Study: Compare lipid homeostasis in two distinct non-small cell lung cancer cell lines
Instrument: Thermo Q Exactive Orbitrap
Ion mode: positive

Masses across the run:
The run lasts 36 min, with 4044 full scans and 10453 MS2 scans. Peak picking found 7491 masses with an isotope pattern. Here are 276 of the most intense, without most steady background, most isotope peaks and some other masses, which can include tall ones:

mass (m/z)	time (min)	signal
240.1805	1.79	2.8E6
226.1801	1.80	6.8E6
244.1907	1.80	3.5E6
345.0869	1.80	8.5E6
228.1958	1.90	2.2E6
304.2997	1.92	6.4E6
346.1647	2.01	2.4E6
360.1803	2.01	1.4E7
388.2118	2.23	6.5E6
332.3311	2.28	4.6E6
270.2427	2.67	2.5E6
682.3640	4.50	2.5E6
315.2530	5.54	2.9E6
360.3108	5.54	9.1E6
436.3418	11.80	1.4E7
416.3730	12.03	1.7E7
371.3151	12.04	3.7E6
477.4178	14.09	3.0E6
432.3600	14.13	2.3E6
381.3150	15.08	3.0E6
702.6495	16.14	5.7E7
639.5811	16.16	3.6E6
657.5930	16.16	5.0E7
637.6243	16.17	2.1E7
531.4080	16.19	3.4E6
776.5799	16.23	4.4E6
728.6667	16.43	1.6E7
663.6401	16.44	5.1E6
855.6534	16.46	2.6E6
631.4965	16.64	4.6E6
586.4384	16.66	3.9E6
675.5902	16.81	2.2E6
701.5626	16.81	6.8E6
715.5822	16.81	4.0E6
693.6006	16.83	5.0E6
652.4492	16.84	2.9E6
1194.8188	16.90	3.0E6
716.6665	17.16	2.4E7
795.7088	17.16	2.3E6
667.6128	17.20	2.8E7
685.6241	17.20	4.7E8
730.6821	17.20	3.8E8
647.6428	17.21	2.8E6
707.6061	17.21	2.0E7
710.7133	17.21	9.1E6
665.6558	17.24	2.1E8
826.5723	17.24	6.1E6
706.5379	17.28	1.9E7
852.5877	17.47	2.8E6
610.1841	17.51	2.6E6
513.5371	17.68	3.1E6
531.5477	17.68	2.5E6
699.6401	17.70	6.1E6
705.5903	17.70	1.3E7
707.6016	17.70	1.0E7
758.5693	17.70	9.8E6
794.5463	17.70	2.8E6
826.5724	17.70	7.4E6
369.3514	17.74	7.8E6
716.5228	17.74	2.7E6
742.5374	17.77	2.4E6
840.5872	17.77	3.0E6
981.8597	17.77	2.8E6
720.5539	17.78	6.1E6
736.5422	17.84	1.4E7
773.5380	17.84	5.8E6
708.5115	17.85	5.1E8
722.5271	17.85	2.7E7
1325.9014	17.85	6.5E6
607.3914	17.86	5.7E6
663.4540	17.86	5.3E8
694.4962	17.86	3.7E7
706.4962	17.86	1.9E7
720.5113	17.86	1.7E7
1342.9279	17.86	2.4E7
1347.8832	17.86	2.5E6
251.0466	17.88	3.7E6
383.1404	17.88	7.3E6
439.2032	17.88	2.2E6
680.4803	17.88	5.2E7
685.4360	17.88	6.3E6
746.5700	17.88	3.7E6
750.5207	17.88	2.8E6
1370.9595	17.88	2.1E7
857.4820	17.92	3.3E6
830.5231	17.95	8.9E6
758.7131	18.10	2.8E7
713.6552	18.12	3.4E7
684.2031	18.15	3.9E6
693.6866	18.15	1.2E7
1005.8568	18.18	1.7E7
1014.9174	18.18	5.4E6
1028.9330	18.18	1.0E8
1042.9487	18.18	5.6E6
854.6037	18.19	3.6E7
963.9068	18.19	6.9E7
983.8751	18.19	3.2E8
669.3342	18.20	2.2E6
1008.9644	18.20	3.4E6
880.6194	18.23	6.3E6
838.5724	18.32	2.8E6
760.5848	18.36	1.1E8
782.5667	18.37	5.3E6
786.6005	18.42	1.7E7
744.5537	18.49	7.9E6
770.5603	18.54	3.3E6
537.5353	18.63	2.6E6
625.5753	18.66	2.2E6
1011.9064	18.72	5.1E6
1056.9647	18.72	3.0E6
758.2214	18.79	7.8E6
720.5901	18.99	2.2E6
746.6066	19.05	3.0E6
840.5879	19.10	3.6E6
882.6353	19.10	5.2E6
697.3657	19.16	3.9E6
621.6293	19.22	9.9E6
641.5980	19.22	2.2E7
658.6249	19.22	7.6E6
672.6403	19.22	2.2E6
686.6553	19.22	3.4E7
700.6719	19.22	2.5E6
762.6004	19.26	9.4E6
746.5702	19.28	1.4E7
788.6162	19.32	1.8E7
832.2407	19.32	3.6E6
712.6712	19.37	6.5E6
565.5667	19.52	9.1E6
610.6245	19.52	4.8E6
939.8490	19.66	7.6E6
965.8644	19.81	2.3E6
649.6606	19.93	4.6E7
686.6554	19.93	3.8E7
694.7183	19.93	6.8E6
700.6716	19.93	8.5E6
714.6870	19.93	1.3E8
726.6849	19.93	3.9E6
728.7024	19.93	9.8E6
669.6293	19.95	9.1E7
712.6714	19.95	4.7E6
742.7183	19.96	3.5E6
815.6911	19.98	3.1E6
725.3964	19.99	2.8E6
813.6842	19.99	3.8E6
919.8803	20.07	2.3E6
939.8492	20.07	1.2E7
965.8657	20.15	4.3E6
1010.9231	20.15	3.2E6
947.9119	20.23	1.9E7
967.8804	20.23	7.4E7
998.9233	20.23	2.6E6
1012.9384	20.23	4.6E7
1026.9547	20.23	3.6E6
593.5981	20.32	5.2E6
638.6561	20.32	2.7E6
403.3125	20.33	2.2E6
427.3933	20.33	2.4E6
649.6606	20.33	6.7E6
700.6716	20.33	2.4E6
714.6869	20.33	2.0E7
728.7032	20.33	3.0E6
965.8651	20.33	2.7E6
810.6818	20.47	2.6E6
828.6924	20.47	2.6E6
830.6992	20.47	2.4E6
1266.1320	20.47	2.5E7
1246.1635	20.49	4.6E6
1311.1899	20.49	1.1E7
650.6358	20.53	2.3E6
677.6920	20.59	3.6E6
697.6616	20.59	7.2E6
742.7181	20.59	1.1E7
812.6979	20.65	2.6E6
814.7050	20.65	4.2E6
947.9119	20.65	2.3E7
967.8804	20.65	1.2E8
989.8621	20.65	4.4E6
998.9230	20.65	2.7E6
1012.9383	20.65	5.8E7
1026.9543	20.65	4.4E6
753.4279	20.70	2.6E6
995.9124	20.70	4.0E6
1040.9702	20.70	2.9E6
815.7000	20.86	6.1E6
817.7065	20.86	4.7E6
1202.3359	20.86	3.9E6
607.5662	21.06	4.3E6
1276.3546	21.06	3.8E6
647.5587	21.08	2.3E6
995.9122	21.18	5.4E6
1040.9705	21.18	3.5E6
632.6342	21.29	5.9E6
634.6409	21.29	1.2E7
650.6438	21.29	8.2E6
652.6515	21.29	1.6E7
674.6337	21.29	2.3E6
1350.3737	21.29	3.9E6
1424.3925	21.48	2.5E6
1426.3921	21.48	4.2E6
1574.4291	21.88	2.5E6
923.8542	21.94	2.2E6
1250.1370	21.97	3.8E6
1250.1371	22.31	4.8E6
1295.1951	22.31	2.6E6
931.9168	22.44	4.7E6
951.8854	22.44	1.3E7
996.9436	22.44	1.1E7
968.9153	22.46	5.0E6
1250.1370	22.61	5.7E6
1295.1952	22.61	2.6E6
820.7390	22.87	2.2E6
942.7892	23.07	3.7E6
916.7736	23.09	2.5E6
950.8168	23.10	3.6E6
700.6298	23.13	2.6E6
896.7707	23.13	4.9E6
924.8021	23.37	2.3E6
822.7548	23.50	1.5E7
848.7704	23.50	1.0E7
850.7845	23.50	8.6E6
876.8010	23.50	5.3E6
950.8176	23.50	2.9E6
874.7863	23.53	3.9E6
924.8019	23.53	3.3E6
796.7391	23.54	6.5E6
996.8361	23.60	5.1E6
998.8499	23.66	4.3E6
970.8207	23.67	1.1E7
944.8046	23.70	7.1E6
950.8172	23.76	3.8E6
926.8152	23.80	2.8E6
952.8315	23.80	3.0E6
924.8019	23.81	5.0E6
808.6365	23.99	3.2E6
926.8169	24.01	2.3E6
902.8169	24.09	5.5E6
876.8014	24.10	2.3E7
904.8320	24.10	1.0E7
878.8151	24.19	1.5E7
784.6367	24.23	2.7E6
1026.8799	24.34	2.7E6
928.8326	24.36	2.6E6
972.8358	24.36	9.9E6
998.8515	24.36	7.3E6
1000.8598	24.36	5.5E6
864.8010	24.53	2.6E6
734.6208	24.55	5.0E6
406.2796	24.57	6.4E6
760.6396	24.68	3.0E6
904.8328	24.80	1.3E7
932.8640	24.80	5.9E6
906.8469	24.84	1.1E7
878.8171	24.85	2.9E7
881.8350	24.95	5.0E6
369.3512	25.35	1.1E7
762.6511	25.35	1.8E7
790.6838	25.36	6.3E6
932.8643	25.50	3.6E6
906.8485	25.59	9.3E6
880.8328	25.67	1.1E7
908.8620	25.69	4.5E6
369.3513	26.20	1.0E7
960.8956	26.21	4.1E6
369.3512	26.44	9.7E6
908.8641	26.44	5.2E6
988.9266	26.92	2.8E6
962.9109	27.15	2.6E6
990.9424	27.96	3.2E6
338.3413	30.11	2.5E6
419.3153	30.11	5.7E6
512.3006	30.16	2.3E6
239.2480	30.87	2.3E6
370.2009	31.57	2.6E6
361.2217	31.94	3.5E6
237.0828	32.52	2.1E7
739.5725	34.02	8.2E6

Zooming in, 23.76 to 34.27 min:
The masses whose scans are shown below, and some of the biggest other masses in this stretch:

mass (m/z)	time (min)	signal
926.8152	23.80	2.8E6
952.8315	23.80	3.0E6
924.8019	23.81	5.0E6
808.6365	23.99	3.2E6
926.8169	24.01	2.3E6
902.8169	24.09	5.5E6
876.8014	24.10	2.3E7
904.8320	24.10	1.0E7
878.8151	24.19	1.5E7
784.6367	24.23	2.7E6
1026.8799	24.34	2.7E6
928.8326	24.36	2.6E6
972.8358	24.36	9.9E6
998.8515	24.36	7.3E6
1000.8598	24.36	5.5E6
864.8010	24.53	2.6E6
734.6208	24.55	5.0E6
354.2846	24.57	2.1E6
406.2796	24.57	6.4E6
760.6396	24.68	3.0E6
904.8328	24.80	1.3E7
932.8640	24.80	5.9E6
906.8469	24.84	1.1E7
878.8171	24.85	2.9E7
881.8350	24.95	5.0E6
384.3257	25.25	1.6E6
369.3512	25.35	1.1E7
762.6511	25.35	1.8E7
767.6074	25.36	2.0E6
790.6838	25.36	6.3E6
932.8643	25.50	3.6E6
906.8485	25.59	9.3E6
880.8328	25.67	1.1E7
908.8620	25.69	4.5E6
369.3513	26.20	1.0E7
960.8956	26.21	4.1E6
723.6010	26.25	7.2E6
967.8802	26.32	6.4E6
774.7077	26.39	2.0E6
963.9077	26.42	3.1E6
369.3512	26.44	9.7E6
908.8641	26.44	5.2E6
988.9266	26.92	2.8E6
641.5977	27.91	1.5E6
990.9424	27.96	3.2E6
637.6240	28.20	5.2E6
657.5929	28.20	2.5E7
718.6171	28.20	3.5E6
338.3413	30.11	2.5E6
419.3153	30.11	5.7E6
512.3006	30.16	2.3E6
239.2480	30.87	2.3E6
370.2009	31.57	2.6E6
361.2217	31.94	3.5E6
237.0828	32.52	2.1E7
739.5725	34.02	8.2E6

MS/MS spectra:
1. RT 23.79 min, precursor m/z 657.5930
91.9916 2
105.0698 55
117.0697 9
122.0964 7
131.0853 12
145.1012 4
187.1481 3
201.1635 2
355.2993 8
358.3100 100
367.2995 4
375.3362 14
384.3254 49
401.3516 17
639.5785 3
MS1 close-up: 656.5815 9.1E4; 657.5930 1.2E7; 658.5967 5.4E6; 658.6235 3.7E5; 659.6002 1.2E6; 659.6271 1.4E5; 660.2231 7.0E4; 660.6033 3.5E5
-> Ion formula probably C42H77N2O3+.
Peak assignments: 105.0698 = C8H9+ | 117.0697 = C9H9+ | 122.0964 = C8H12N+ | 131.0853 = C10H11+ | 355.2993 = C25H39O+ | 358.3100 = C24H40NO+ | 375.3362 = C24H43N2O+ | 384.3254 = C26H42NO+ | 401.3516 = C26H45N2O+

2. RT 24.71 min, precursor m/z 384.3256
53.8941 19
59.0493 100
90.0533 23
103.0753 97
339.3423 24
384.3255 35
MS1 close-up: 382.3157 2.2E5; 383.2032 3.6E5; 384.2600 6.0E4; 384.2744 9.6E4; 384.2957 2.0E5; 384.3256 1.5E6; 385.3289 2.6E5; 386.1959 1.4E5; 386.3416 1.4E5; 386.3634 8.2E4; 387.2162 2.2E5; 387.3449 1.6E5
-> By mass alone: 103.0753 C5H11O2+, 59.0493 C3H7O+.

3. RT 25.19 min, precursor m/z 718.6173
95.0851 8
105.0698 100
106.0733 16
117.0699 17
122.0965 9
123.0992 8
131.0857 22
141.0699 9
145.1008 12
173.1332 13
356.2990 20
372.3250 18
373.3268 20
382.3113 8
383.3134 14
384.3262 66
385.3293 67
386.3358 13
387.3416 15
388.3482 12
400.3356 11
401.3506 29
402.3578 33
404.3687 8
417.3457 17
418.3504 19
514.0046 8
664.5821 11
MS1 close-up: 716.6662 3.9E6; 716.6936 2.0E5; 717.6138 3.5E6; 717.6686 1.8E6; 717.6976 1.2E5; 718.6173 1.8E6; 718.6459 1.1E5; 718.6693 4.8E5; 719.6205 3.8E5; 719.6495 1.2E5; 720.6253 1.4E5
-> By mass alone: 145.1008 C11H13+, 141.0699 C11H9+, 131.0857 C10H11+, 122.0965 C8H12N+, 117.0699 C9H9+, 105.0698 C8H9+, 95.0851 C7H11+.

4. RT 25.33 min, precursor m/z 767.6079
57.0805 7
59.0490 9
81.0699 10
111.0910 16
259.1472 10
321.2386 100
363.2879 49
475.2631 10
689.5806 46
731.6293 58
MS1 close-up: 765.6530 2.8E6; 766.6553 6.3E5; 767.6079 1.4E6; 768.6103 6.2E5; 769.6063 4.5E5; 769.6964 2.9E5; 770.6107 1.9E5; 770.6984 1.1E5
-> Mass differences fit HCl to 731.6293. By mass alone: 111.0910 C6H11N2+, 81.0699 C6H9+, 59.0490 C3H7O+.

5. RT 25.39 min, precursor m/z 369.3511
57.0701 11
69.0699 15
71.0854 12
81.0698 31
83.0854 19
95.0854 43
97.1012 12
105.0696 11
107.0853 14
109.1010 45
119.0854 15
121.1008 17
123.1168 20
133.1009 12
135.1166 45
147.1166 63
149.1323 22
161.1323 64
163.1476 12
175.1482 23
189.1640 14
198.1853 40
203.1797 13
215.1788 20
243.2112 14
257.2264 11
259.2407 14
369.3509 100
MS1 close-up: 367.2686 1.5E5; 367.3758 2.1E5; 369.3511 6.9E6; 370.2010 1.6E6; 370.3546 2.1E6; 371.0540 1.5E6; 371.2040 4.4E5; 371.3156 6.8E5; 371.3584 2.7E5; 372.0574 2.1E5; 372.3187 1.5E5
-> Composition C27H45+; not identified further.
Peak assignments: 57.0701 = C4H9+ | 69.0699 = C5H9+ | 71.0854 = C5H11+ | 81.0698 = C6H9+ | 83.0854 = C6H11+ | 95.0854 = C7H11+ | 97.1012 = C7H13+ | 105.0696 = C8H9+ | 107.0853 = C8H11+ | 109.1010 = C8H13+ | 119.0854 = C9H11+ | 121.1008 = C9H13+ | 123.1168 = C9H15+ | 133.1009 = C10H13+ | 135.1166 = C10H15+ | 147.1166 = C11H15+ | 149.1323 = C11H17+ | 161.1323 = C12H17+ | 163.1476 = C12H19+ | 175.1482 = C13H19+ | 189.1640 = C14H21+ | 203.1797 = C15H23+ | 215.1788 = C16H23+ | 243.2112 = C18H27+ | 257.2264 = C19H29+ | 259.2407 = C19H31+ | 369.3509 = C27H45+ precursor

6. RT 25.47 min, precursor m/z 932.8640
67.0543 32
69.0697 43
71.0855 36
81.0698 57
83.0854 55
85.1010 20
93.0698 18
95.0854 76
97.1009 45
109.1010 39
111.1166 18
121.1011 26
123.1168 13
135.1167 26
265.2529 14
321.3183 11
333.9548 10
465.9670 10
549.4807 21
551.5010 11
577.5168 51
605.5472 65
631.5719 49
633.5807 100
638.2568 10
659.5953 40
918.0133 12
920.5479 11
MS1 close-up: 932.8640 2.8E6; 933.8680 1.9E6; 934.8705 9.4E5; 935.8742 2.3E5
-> Composition C59H114NO6+; not identified further.
Peak assignments: 67.0543 = C5H7+ | 69.0697 = C5H9+ | 71.0855 = C5H11+ | 81.0698 = C6H9+ | 83.0854 = C6H11+ | 85.1010 = C6H13+ | 93.0698 = C7H9+ | 95.0854 = C7H11+ | 97.1009 = C7H13+ | 109.1010 = C8H13+ | 111.1166 = C8H15+ | 121.1011 = C9H13+ | 123.1168 = C9H15+ | 135.1167 = C10H15+ | 265.2529 = C18H33O+ | 551.5010 = C35H67O4+ | 577.5168 = C37H69O4+ | 605.5472 = C39H73O4+ | 633.5807 = C41H77O4+ | 659.5953 = C43H79O4+

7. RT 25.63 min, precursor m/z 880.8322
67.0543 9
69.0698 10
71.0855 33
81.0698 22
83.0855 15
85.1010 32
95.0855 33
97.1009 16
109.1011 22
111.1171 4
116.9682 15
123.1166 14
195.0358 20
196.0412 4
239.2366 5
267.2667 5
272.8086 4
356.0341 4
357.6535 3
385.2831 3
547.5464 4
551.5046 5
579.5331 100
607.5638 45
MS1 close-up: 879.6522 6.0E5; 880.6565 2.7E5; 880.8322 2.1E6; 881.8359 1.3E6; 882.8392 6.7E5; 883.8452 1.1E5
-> Level 3: TG 52:0 | C55H106O6 | [M+NH4]+.
Peak assignments: 67.0543 = C5H7+ | 69.0698 = C5H9+ | 71.0855 = C5H11+ | 81.0698 = C6H9+ | 83.0855 = C6H11+ | 85.1010 = C6H13+ | 95.0855 = C7H11+ | 97.1009 = C7H13+ | 109.1011 = C8H13+ | 123.1166 = C9H15+ | 239.2366 = C16H31O+ | 547.5464 = C37H71O2+ | 551.5046 = C35H67O4+ | 579.5331 = C37H71O4+ | 607.5638 = C39H75O4+

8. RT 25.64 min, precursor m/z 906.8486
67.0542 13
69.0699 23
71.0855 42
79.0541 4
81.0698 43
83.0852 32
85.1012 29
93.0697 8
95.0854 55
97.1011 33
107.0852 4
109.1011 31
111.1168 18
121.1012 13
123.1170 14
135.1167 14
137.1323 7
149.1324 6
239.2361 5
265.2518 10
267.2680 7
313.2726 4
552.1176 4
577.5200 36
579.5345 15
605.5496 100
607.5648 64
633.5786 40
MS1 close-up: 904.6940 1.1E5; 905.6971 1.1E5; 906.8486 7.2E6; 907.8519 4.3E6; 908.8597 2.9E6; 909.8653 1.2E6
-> triacylglycerol; TG 54:1; C57H108O6; [M+NH4]+.
Peak assignments: 67.0542 = C5H7+ | 69.0699 = C5H9+ | 71.0855 = C5H11+ | 79.0541 = C6H7+ | 81.0698 = C6H9+ | 83.0852 = C6H11+ | 85.1012 = C6H13+ | 93.0697 = C7H9+ | 95.0854 = C7H11+ | 97.1011 = C7H13+ | 109.1011 = C8H13+ | 111.1168 = C8H15+ | 121.1012 = C9H13+ | 123.1170 = C9H15+ | 135.1167 = C10H15+ | 137.1323 = C10H17+ | 149.1324 = C11H17+ | 239.2361 = C16H31O+ | 265.2518 = C18H33O+ | 267.2680 = C18H35O+ | 313.2726 = C19H37O3+ | 577.5200 = C37H69O4+ | 579.5345 = C37H71O4+ | 605.5496 = C39H73O4+ | 607.5648 = C39H75O4+ | 633.5786 = C41H77O4+

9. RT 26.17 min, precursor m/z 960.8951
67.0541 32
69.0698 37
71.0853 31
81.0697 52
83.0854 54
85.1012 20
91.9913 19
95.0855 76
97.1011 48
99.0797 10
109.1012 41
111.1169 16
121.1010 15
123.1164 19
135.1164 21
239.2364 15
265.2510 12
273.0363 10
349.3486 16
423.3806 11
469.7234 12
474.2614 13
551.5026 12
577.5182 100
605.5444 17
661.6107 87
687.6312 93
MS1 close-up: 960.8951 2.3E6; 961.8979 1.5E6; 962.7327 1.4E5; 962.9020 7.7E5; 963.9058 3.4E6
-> Lipid: TG 58:2 (C61H114O6, [M+NH4]+). Sum composition; the individual chains are not resolved.
Peak assignments: 67.0541 = C5H7+ | 69.0698 = C5H9+ | 71.0853 = C5H11+ | 81.0697 = C6H9+ | 83.0854 = C6H11+ | 85.1012 = C6H13+ | 95.0855 = C7H11+ | 97.1011 = C7H13+ | 99.0797 = C6H11O+ | 109.1012 = C8H13+ | 111.1169 = C8H15+ | 121.1010 = C9H13+ | 123.1164 = C9H15+ | 135.1164 = C10H15+ | 239.2364 = C16H31O+ | 551.5026 = C35H67O4+ | 577.5182 = C37H69O4+ | 661.6107 = C43H81O4+

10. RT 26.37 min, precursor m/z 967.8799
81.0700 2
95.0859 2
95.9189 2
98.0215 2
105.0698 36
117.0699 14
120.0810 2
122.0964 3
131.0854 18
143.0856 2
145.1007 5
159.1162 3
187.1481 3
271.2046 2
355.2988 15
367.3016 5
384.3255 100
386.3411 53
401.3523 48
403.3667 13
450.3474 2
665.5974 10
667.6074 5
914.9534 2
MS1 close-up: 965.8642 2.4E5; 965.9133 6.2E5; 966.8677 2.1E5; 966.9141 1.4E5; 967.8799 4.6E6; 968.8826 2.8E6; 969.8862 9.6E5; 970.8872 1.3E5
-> By mass alone: 131.0854 C10H11+, 117.0699 C9H9+, 105.0698 C8H9+.

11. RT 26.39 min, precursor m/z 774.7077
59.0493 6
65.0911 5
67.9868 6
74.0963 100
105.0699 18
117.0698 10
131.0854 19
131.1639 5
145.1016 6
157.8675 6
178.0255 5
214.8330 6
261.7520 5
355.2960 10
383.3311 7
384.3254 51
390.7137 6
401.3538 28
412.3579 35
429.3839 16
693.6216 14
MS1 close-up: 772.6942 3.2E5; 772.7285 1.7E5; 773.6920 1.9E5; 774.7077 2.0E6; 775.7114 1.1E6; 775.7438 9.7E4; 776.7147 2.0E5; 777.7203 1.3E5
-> By mass alone: 145.1016 C11H13+, 131.0854 C10H11+, 117.0698 C9H9+, 105.0699 C8H9+, 74.0963 C4H12N+, 59.0493 C3H7O+.

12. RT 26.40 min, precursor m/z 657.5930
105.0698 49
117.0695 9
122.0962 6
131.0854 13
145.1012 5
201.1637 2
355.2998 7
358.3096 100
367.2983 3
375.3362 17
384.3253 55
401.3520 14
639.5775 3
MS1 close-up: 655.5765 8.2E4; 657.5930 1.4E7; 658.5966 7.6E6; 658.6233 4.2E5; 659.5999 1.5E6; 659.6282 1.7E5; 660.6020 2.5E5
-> Ion formula probably C42H77N2O3+.
Peak assignments: 105.0698 = C8H9+ | 117.0695 = C9H9+ | 122.0962 = C8H12N+ | 131.0854 = C10H11+ | 145.1012 = C11H13+ | 355.2998 = C25H39O+ | 358.3096 = C24H40NO+ | 375.3362 = C24H43N2O+ | 384.3253 = C26H42NO+ | 401.3520 = C26H45N2O+

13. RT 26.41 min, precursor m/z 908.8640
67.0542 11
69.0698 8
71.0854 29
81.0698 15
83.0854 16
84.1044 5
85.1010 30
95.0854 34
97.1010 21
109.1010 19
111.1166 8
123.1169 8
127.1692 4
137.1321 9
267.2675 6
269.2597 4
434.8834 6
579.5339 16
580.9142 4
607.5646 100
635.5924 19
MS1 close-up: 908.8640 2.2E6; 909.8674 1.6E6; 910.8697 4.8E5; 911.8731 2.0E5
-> triacylglycerol; TG 54:0; C57H110O6; [M+NH4]+.
Peak assignments: 67.0542 = C5H7+ | 69.0698 = C5H9+ | 71.0854 = C5H11+ | 81.0698 = C6H9+ | 83.0854 = C6H11+ | 85.1010 = C6H13+ | 95.0854 = C7H11+ | 97.1010 = C7H13+ | 109.1010 = C8H13+ | 111.1166 = C8H15+ | 123.1169 = C9H15+ | 137.1321 = C10H17+ | 267.2675 = C18H35O+ | 579.5339 = C37H71O4+ | 607.5646 = C39H75O4+

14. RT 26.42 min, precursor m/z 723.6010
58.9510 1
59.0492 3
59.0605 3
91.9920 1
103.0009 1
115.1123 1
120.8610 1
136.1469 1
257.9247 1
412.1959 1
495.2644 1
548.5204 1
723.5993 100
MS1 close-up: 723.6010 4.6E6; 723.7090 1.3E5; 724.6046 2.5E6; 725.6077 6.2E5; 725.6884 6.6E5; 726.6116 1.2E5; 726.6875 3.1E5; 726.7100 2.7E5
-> By mass alone: 59.0605 C2H7N2+, 59.0492 C3H7O+.

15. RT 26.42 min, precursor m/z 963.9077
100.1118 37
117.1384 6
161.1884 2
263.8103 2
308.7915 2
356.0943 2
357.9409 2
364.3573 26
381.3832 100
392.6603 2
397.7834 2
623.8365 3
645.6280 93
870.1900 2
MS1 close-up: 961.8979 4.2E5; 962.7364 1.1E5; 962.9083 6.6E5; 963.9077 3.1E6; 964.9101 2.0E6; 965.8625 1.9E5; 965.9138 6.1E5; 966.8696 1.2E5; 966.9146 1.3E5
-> By mass alone: 117.1384 C6H17N2+, 100.1118 C6H14N+.

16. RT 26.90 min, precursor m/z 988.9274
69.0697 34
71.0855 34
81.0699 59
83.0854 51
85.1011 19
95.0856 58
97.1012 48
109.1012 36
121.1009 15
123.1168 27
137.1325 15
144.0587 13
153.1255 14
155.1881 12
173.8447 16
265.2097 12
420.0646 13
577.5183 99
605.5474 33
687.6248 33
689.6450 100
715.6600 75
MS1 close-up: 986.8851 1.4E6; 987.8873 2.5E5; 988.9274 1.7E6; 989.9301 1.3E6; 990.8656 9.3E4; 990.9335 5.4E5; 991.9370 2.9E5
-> triacylglycerol; TG 60:2; C63H118O6; [M+NH4]+. Only the total of carbons and double bonds is known.
Peak assignments: 69.0697 = C5H9+ | 71.0855 = C5H11+ | 81.0699 = C6H9+ | 83.0854 = C6H11+ | 85.1011 = C6H13+ | 95.0856 = C7H11+ | 97.1012 = C7H13+ | 109.1012 = C8H13+ | 121.1009 = C9H13+ | 123.1168 = C9H15+ | 137.1325 = C10H17+ | 577.5183 = C37H69O4+ | 605.5474 = C39H73O4+ | 689.6450 = C45H85O4+ | 715.6600 = C47H87O4+

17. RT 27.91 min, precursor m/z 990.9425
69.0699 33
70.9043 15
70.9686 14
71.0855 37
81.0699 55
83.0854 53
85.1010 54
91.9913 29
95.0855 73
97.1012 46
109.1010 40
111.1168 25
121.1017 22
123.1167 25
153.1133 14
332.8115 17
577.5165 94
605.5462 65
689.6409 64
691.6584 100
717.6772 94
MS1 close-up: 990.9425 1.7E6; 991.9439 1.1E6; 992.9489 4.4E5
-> Lipid: TG 60:1 (C63H120O6, [M+NH4]+).
Peak assignments: 69.0699 = C5H9+ | 71.0855 = C5H11+ | 81.0699 = C6H9+ | 83.0854 = C6H11+ | 85.1010 = C6H13+ | 95.0855 = C7H11+ | 97.1012 = C7H13+ | 109.1010 = C8H13+ | 111.1168 = C8H15+ | 121.1017 = C9H13+ | 123.1167 = C9H15+ | 577.5165 = C37H69O4+ | 689.6409 = C45H85O4+ | 691.6584 = C45H87O4+ | 717.6772 = C47H89O4+

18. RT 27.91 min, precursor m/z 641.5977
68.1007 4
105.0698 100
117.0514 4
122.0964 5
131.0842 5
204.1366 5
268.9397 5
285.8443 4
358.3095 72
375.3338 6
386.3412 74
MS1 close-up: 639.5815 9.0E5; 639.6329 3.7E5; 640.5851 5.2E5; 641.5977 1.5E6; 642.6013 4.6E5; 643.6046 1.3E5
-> Likely formula C42H76N2O2 ([M+H]+, ion C42H77N2O2+).
Peak assignments: 105.0698 = C8H9+ | 122.0964 = C8H12N+ | 358.3095 = C24H40NO+ | 386.3412 = C26H44NO+
Candidates for C42H76N2O2 [M+H]+, with the chance of each: CCCCCCCCCCCCCCCCCC(=O)NCc1cccc(CNC(=O)CCCCCCCCCCCCCCC)c1 (in silico) 0.21 | none of these 0.79

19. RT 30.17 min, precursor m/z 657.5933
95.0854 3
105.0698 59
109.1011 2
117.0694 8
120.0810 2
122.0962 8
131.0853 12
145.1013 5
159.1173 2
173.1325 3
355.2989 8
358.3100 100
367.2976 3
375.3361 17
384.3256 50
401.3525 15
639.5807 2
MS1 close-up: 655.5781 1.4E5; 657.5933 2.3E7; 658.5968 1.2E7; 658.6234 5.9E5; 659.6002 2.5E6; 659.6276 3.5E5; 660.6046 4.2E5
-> Ion formula probably C42H77N2O3+.
Peak assignments: 105.0698 = C8H9+ | 117.0694 = C9H9+ | 122.0962 = C8H12N+ | 131.0853 = C10H11+ | 145.1013 = C11H13+ | 355.2989 = C25H39O+ | 358.3100 = C24H40NO+ | 375.3361 = C24H43N2O+ | 384.3256 = C26H42NO+ | 401.3525 = C26H45N2O+

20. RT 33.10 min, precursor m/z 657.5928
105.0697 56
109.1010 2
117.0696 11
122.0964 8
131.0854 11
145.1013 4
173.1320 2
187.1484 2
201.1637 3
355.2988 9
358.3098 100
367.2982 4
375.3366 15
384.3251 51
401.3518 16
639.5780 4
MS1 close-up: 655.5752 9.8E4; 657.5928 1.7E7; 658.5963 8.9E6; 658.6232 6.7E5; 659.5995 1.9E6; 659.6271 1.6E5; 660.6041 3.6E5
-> Ion formula probably C42H77N2O3+.
Peak assignments: 105.0697 = C8H9+ | 117.0696 = C9H9+ | 122.0964 = C8H12N+ | 131.0854 = C10H11+ | 145.1013 = C11H13+ | 355.2988 = C25H39O+ | 358.3098 = C24H40NO+ | 375.3366 = C24H43N2O+ | 384.3251 = C26H42NO+ | 401.3518 = C26H45N2O+

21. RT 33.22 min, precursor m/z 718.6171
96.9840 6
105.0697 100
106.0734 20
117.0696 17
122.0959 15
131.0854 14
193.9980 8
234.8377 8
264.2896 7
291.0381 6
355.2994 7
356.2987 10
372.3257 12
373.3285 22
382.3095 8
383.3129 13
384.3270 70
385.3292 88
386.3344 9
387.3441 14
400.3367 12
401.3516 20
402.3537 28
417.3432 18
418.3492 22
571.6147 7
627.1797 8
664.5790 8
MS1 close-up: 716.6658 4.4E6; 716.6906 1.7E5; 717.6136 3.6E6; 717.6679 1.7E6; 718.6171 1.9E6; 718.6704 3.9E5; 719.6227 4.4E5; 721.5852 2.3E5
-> By mass alone: 131.0854 C10H11+, 122.0959 C8H12N+, 117.0696 C9H9+, 105.0697 C8H9+.

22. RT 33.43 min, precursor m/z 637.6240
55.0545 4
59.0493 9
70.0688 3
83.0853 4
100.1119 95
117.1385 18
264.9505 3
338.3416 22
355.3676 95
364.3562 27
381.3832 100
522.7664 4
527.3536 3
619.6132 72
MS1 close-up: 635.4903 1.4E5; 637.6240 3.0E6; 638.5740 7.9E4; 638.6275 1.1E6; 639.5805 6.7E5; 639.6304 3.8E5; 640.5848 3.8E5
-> Likely formula C40H80N2O3 ([M+H]+, ion C40H81N2O3+).
Peak assignments: 59.0493 = C3H7O+ | 83.0853 = C6H11+ | 100.1119 = C6H14N+ | 117.1385 = C6H17N2+ | 338.3416 = C22H44NO+ | 355.3676 = C22H47N2O+ | 364.3562 = C24H46NO+ | 381.3832 = C24H49N2O+ | 619.6132 = C40H79N2O2+

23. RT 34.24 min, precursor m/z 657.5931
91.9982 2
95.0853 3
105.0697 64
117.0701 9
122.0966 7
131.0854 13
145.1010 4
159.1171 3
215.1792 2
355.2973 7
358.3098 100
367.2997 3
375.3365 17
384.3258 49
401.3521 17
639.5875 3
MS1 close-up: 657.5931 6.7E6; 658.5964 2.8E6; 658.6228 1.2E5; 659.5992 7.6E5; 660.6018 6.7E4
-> Ion formula probably C42H77N2O3+.
Peak assignments: 105.0697 = C8H9+ | 117.0701 = C9H9+ | 122.0966 = C8H12N+ | 131.0854 = C10H11+ | 358.3098 = C24H40NO+ | 375.3365 = C24H43N2O+ | 384.3258 = C26H42NO+ | 401.3521 = C26H45N2O+

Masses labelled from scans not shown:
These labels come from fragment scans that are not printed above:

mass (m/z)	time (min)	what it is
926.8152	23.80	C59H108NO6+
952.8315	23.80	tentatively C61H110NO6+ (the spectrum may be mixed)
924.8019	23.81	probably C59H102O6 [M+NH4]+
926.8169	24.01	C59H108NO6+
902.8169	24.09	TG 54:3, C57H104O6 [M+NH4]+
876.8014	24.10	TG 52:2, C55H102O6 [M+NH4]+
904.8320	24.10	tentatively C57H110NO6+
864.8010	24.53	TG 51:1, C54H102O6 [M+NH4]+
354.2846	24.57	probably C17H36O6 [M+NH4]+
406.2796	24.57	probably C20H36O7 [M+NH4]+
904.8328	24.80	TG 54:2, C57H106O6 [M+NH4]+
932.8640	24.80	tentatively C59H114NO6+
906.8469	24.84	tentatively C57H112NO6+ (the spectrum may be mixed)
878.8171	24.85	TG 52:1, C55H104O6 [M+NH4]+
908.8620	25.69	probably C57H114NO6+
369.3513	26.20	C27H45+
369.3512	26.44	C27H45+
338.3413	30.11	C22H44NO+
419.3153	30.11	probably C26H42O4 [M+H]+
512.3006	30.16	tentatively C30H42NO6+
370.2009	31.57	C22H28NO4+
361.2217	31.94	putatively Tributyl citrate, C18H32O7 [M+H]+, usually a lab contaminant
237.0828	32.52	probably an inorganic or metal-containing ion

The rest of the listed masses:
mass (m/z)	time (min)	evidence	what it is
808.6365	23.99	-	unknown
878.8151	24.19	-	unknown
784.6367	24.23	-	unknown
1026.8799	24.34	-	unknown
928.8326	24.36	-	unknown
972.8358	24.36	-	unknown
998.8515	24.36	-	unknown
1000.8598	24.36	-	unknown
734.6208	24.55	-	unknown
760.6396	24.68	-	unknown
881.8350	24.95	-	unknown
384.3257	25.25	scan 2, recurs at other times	unknown (perhaps background, or a peak's tail)
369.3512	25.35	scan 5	C27H45+
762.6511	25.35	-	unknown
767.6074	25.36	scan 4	unknown
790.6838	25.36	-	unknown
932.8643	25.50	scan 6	C59H114NO6+
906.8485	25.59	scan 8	TG 54:1, C57H108O6 [M+NH4]+
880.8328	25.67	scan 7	TG 52:0, C55H106O6 [M+NH4]+
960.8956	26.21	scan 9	TG 58:2, C61H114O6 [M+NH4]+
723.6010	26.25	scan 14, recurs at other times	unknown (perhaps background, or a peak's tail)
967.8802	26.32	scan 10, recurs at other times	unknown (perhaps background, or a peak's tail)
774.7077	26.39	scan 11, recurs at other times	unknown (perhaps background, or a peak's tail)
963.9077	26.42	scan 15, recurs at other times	unknown (perhaps background, or a peak's tail)
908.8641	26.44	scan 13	TG 54:0, C57H110O6 [M+NH4]+
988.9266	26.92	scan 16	TG 60:2, C63H118O6 [M+NH4]+
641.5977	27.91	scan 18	probably C42H76N2O2 [M+H]+
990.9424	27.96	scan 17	TG 60:1, C63H120O6 [M+NH4]+
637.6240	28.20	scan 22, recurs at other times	probably C40H80N2O3 [M+H]+ (perhaps background, or a peak's tail)
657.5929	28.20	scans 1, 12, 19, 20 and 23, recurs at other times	tentatively C42H77N2O3+ (perhaps background, or a peak's tail)
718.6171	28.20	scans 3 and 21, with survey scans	probably an isotope peak of 717.6137
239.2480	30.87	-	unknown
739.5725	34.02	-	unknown